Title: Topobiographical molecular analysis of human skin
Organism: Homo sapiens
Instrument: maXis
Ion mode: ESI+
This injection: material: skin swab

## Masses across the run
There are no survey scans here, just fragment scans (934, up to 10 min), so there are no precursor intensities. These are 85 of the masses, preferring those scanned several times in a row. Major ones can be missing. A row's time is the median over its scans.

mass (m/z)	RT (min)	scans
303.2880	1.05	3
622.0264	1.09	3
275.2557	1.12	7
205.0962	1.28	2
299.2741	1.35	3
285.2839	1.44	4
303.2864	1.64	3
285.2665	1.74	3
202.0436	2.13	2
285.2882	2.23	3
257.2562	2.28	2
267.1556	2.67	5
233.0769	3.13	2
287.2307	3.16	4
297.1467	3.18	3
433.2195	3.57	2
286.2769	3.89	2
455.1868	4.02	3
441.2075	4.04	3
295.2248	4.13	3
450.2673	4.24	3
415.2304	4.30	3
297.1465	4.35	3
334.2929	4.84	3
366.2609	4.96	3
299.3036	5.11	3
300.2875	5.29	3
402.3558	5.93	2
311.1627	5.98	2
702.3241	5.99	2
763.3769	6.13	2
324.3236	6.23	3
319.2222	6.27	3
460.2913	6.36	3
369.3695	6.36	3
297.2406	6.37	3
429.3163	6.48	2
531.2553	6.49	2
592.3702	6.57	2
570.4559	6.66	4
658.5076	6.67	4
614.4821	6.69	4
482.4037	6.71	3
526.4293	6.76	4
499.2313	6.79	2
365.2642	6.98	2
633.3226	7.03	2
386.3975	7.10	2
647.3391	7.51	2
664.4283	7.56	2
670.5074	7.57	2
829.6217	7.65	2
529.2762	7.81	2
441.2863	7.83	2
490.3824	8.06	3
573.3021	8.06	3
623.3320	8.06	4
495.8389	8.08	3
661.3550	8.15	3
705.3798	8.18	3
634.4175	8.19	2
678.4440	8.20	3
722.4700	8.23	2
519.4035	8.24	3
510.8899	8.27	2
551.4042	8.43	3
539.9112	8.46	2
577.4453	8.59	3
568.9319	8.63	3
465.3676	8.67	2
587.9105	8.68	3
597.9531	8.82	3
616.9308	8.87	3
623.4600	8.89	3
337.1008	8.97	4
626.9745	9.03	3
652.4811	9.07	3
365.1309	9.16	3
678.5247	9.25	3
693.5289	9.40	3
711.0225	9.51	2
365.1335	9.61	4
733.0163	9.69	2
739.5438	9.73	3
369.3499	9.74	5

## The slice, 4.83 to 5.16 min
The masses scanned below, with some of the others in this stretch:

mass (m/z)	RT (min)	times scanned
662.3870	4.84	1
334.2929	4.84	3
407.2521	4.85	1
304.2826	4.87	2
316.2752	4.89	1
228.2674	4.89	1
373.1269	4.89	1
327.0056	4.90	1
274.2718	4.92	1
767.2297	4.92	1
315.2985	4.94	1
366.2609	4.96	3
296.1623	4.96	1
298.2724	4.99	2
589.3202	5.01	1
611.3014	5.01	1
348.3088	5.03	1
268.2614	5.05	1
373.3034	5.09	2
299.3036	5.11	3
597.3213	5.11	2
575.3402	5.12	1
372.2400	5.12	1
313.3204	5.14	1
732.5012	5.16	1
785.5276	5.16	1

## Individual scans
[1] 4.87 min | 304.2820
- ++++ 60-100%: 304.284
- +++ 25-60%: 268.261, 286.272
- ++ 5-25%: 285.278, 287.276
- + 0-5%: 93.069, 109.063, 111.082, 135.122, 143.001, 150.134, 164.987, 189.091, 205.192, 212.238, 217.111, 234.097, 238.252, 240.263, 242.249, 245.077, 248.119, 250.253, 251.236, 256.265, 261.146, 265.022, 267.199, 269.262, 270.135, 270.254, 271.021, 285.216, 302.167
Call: Ion formula probably C17H38NO3+. A better scan would help confirm this.
Annotated peaks:
  93.069: C7H9+
  109.063: C7H9O+
  205.192: C15H25+
  212.238: C14H30N+ loss of C3H8O3
  238.252: C16H32N+
  250.253: C17H32N+ loss of 3 H2O
  251.236: C17H31O+ loss of 2 H2O + NH3
  256.265: C16H34NO+ loss of CH4O2
  268.261: C17H34NO+ loss of 2 H2O
  286.272: C17H36NO2+ loss of H2O
  304.284: precursor

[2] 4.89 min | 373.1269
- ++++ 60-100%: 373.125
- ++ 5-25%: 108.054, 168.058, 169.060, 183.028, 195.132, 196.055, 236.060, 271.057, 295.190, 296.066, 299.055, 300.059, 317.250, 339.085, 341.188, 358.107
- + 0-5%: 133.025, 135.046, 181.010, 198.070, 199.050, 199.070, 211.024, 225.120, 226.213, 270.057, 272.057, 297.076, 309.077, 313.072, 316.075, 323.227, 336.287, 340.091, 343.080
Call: Ion formula probably C20H21O7+. A better scan would help confirm this.

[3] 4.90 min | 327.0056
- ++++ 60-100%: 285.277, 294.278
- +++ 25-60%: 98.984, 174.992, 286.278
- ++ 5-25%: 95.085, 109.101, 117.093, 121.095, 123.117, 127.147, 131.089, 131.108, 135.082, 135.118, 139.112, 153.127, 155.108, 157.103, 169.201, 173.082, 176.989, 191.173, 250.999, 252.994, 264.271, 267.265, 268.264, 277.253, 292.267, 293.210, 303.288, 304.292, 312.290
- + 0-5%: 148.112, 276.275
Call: Ion formula probably C9H19Cl3O4P+. A better scan would help confirm this. Some main peaks are unassigned, so the spectrum may be mixed.

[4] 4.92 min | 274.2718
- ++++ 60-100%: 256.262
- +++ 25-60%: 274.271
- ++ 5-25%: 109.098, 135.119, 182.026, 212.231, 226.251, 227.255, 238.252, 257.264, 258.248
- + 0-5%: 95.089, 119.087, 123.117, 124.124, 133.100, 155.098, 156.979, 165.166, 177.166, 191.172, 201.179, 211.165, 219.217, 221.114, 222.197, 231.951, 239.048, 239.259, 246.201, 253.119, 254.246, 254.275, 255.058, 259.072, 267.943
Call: Ion formula probably C16H36NO2+.
Annotated peaks:
  123.117: C9H15+
  226.251: C15H32N+ loss of CH4O2
  238.252: C16H32N+ loss of 2 H2O
  256.262: C16H34NO+ loss of H2O
  274.271: precursor

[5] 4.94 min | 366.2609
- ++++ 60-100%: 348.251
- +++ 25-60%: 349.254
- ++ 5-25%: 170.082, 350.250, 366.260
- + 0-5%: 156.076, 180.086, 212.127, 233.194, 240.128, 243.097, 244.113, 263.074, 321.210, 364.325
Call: Ion formula probably C21H36NO4+. A better scan would help confirm this.
Annotated peaks:
  170.082: C8H12NO3+ loss of C13H24O
  212.127: C11H18NO3+ loss of C10H18O
  348.251: C21H34NO3+ loss of H2O
  366.260: precursor

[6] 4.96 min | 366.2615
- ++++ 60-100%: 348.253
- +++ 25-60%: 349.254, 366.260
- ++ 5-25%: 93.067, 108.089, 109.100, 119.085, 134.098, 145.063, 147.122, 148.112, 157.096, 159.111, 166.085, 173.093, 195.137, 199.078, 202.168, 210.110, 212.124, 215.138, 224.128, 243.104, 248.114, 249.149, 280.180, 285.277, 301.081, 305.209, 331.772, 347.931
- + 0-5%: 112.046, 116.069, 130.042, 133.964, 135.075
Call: Ion formula probably C21H36NO4+. A better scan would help confirm this.
Annotated peaks:
  109.100: C8H13+
  116.069: C5H10NO2+
  119.085: C9H11+
  145.063: C10H9O+
  148.112: C10H14N+
  166.085: C9H12NO2+
  195.137: C12H19O2+ loss of C9H17NO2
  210.110: C11H16NO3+ loss of C10H20O
  224.128: C12H18NO3+ loss of C9H18O
  249.149: C15H21O3+ loss of C6H15NO
  305.209: C19H29O3+ loss of C2H7NO
  348.253: C21H34NO3+ loss of H2O
  366.260: precursor

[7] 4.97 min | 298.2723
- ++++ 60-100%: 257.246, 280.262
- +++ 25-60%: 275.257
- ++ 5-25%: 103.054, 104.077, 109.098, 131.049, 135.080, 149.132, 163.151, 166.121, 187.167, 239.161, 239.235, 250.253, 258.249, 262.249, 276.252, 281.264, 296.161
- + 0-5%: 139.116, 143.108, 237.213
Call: Ion formula probably C18H36NO2+.
Annotated peaks:
  103.054: C8H7+
  135.080: C9H11O+
  149.132: C11H17+
  187.167: C11H23O2+ loss of C7H13N
  239.235: C16H31O+ loss of C2H5NO
  250.253: C17H32N+ loss of CH4O2
  257.246: C16H33O2+ loss of C2H3N
  262.249: C18H32N+ loss of 2 H2O
  280.262: C18H34NO+ loss of H2O

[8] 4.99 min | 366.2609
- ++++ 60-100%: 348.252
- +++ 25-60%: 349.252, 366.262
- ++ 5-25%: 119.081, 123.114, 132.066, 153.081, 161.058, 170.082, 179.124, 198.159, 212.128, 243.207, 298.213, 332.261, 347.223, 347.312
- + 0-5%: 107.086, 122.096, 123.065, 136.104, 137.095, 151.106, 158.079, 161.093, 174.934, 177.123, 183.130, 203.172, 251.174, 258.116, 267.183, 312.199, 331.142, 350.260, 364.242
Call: Ion formula probably C21H36NO4+. A better scan would help confirm this.
Annotated peaks:
  107.086: C8H11+
  122.096: C8H12N+
  123.065: C4H11O4+
  132.066: C5H10NO3+
  137.095: C9H13O+
  158.079: C7H12NO3+
  161.058: C10H9O2+
  170.082: C8H12NO3+ loss of C13H24O
  212.128: C11H18NO3+ loss of C10H18O
  243.207: C18H27+ loss of C3H9NO4
  348.252: C21H34NO3+ loss of H2O
  366.262: precursor

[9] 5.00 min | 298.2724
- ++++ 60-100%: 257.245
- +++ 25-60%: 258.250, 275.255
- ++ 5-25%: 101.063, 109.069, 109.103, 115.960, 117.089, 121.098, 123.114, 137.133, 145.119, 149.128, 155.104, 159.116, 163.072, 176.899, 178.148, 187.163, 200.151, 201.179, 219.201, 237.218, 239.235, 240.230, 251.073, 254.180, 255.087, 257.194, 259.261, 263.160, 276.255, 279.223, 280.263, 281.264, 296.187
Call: Ion formula probably C18H36NO2+.
Annotated peaks:
  117.089: C6H13O2+ loss of C12H23N
  137.133: C10H17+ loss of C8H19NO2
  159.116: C12H15+
  237.218: C16H29O+ loss of C2H7NO
  239.235: C16H31O+ loss of C2H5NO
  240.230: C15H30NO+ loss of C3H6O
  257.245: C16H33O2+ loss of C2H3N
  259.261: C16H35O2+ loss of C2HN
  280.263: C18H34NO+ loss of H2O

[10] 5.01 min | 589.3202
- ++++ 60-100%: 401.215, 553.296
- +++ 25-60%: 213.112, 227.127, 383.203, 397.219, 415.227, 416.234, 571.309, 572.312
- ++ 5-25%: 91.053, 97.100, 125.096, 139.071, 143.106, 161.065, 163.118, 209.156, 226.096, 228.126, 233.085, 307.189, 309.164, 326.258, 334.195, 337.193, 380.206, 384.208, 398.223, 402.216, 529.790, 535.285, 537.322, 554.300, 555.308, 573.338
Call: Ion formula probably C29H49O12+.
Annotated peaks:
  91.053: C7H7+
  97.100: C7H13+
  125.096: C8H13O+
  143.106: C8H15O2+
  213.112: C11H17O4+
  227.127: C12H19O4+
  307.189: C18H27O4+
  309.164: C24H21+
  383.203: C20H31O7+
  397.219: C21H33O7+ loss of C8H16O5
  401.215: C20H33O8+ loss of C9H16O4
  415.227: C21H35O8+ loss of C8H14O4
  535.285: C29H43O9+ loss of 3 H2O
  553.296: C29H45O10+ loss of 2 H2O
  571.309: C29H47O11+ loss of H2O

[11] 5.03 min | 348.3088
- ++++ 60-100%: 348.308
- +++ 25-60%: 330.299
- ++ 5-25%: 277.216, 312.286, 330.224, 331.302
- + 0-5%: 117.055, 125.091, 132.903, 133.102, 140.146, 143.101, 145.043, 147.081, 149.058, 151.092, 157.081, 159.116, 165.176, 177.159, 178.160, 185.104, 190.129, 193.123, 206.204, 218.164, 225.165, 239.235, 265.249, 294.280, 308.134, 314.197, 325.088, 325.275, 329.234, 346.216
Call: Ion formula probably C19H42NO4+. Another ion of the same compound would help confirm this.

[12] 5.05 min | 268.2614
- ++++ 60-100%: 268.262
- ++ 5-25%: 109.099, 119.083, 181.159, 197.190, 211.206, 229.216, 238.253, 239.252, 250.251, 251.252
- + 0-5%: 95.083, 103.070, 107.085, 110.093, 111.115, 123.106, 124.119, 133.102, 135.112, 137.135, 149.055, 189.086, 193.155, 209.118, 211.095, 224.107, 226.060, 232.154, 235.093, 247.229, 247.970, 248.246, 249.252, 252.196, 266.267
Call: Ion formula probably C17H34NO+. A better scan would help confirm this.

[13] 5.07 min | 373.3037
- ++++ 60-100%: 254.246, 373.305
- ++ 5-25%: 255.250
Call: [M+H]+ of C20H40N2O4; a weak lead is CCCCCCCCCCCCCC(=O)NCCN(CCO)CC(=O)O or something close to it. Class: Carboxylic acids and derivatives.
Annotated peaks:
  254.246: C16H32NO+ loss of C4H9NO3
  373.305: precursor

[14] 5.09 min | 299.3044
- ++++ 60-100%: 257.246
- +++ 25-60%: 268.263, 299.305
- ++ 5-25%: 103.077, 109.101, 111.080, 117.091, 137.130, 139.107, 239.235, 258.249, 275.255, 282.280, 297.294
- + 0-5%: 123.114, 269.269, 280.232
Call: Ion formula probably C18H39N2O+. A better scan would help confirm this. Some main peaks are unassigned, so the spectrum may be mixed.

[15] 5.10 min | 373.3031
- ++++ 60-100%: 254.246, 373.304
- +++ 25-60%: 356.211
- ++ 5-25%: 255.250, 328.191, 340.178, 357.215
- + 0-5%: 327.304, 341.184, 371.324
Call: [M+H]+ of C20H40N2O4; probably CCCCCCCCCCCCCC(=O)NCCN(CCO)CC(=O)O or a near isomer. A better scan would help confirm this.
Annotated peaks:
  254.246: C16H32NO+ loss of C4H9NO3
  373.304: precursor

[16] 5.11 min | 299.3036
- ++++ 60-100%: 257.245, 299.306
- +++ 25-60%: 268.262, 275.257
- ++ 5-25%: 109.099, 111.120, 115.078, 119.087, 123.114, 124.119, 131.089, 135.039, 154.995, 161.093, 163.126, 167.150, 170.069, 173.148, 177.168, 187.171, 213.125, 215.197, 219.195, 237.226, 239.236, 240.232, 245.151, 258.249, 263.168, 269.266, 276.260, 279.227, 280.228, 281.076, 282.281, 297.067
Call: Ion formula probably C18H39N2O+. A better scan would help confirm this.

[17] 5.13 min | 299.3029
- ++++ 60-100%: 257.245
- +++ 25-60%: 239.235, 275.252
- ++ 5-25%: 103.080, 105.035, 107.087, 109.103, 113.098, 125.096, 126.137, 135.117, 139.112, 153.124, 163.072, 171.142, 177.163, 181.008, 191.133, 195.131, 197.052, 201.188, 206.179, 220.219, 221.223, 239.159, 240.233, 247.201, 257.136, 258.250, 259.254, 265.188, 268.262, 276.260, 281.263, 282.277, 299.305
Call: Ion formula probably C18H39N2O+. A better scan would help confirm this. Some main peaks are unassigned, so the spectrum may be mixed.

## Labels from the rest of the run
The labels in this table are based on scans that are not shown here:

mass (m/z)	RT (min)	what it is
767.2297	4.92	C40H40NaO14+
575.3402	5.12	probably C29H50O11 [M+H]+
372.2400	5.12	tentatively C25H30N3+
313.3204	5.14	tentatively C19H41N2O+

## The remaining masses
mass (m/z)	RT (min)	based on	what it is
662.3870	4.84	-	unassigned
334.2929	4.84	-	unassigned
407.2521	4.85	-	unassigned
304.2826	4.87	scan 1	tentatively C17H38NO3+
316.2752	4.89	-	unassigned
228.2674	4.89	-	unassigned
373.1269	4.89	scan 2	tentatively C20H21O7+
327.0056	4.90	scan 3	tentatively C9H19Cl3O4P+ (the spectrum may be mixed)
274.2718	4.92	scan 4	tentatively C16H36NO2+
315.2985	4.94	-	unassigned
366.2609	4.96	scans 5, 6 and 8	tentatively C21H36NO4+
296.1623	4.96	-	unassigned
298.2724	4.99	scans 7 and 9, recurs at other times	tentatively C18H36NO2+ (perhaps background, or a peak's tail)
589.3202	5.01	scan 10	tentatively C29H49O12+
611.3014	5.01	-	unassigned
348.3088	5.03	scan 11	tentatively C19H42NO4+
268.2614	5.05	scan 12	tentatively C17H34NO+
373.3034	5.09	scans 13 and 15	likely CCCCCCCCCCCCCC(=O)NCCN(CCO)CC(=O)O or an isomer, C20H40N2O4 [M+H]+, usually a lab contaminant
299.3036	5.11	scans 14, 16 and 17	tentatively C18H39N2O+ (the spectrum may be mixed)
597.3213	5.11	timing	probably [M+Na]+ of the molecule that gives 575.3402 (C29H50O11)
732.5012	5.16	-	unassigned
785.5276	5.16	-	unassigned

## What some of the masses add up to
- At 5.12 min, 2 masses probably come from one molecule, C29H50O11: 575.3402 [M+H]+ and 597.3213 [M+Na]+.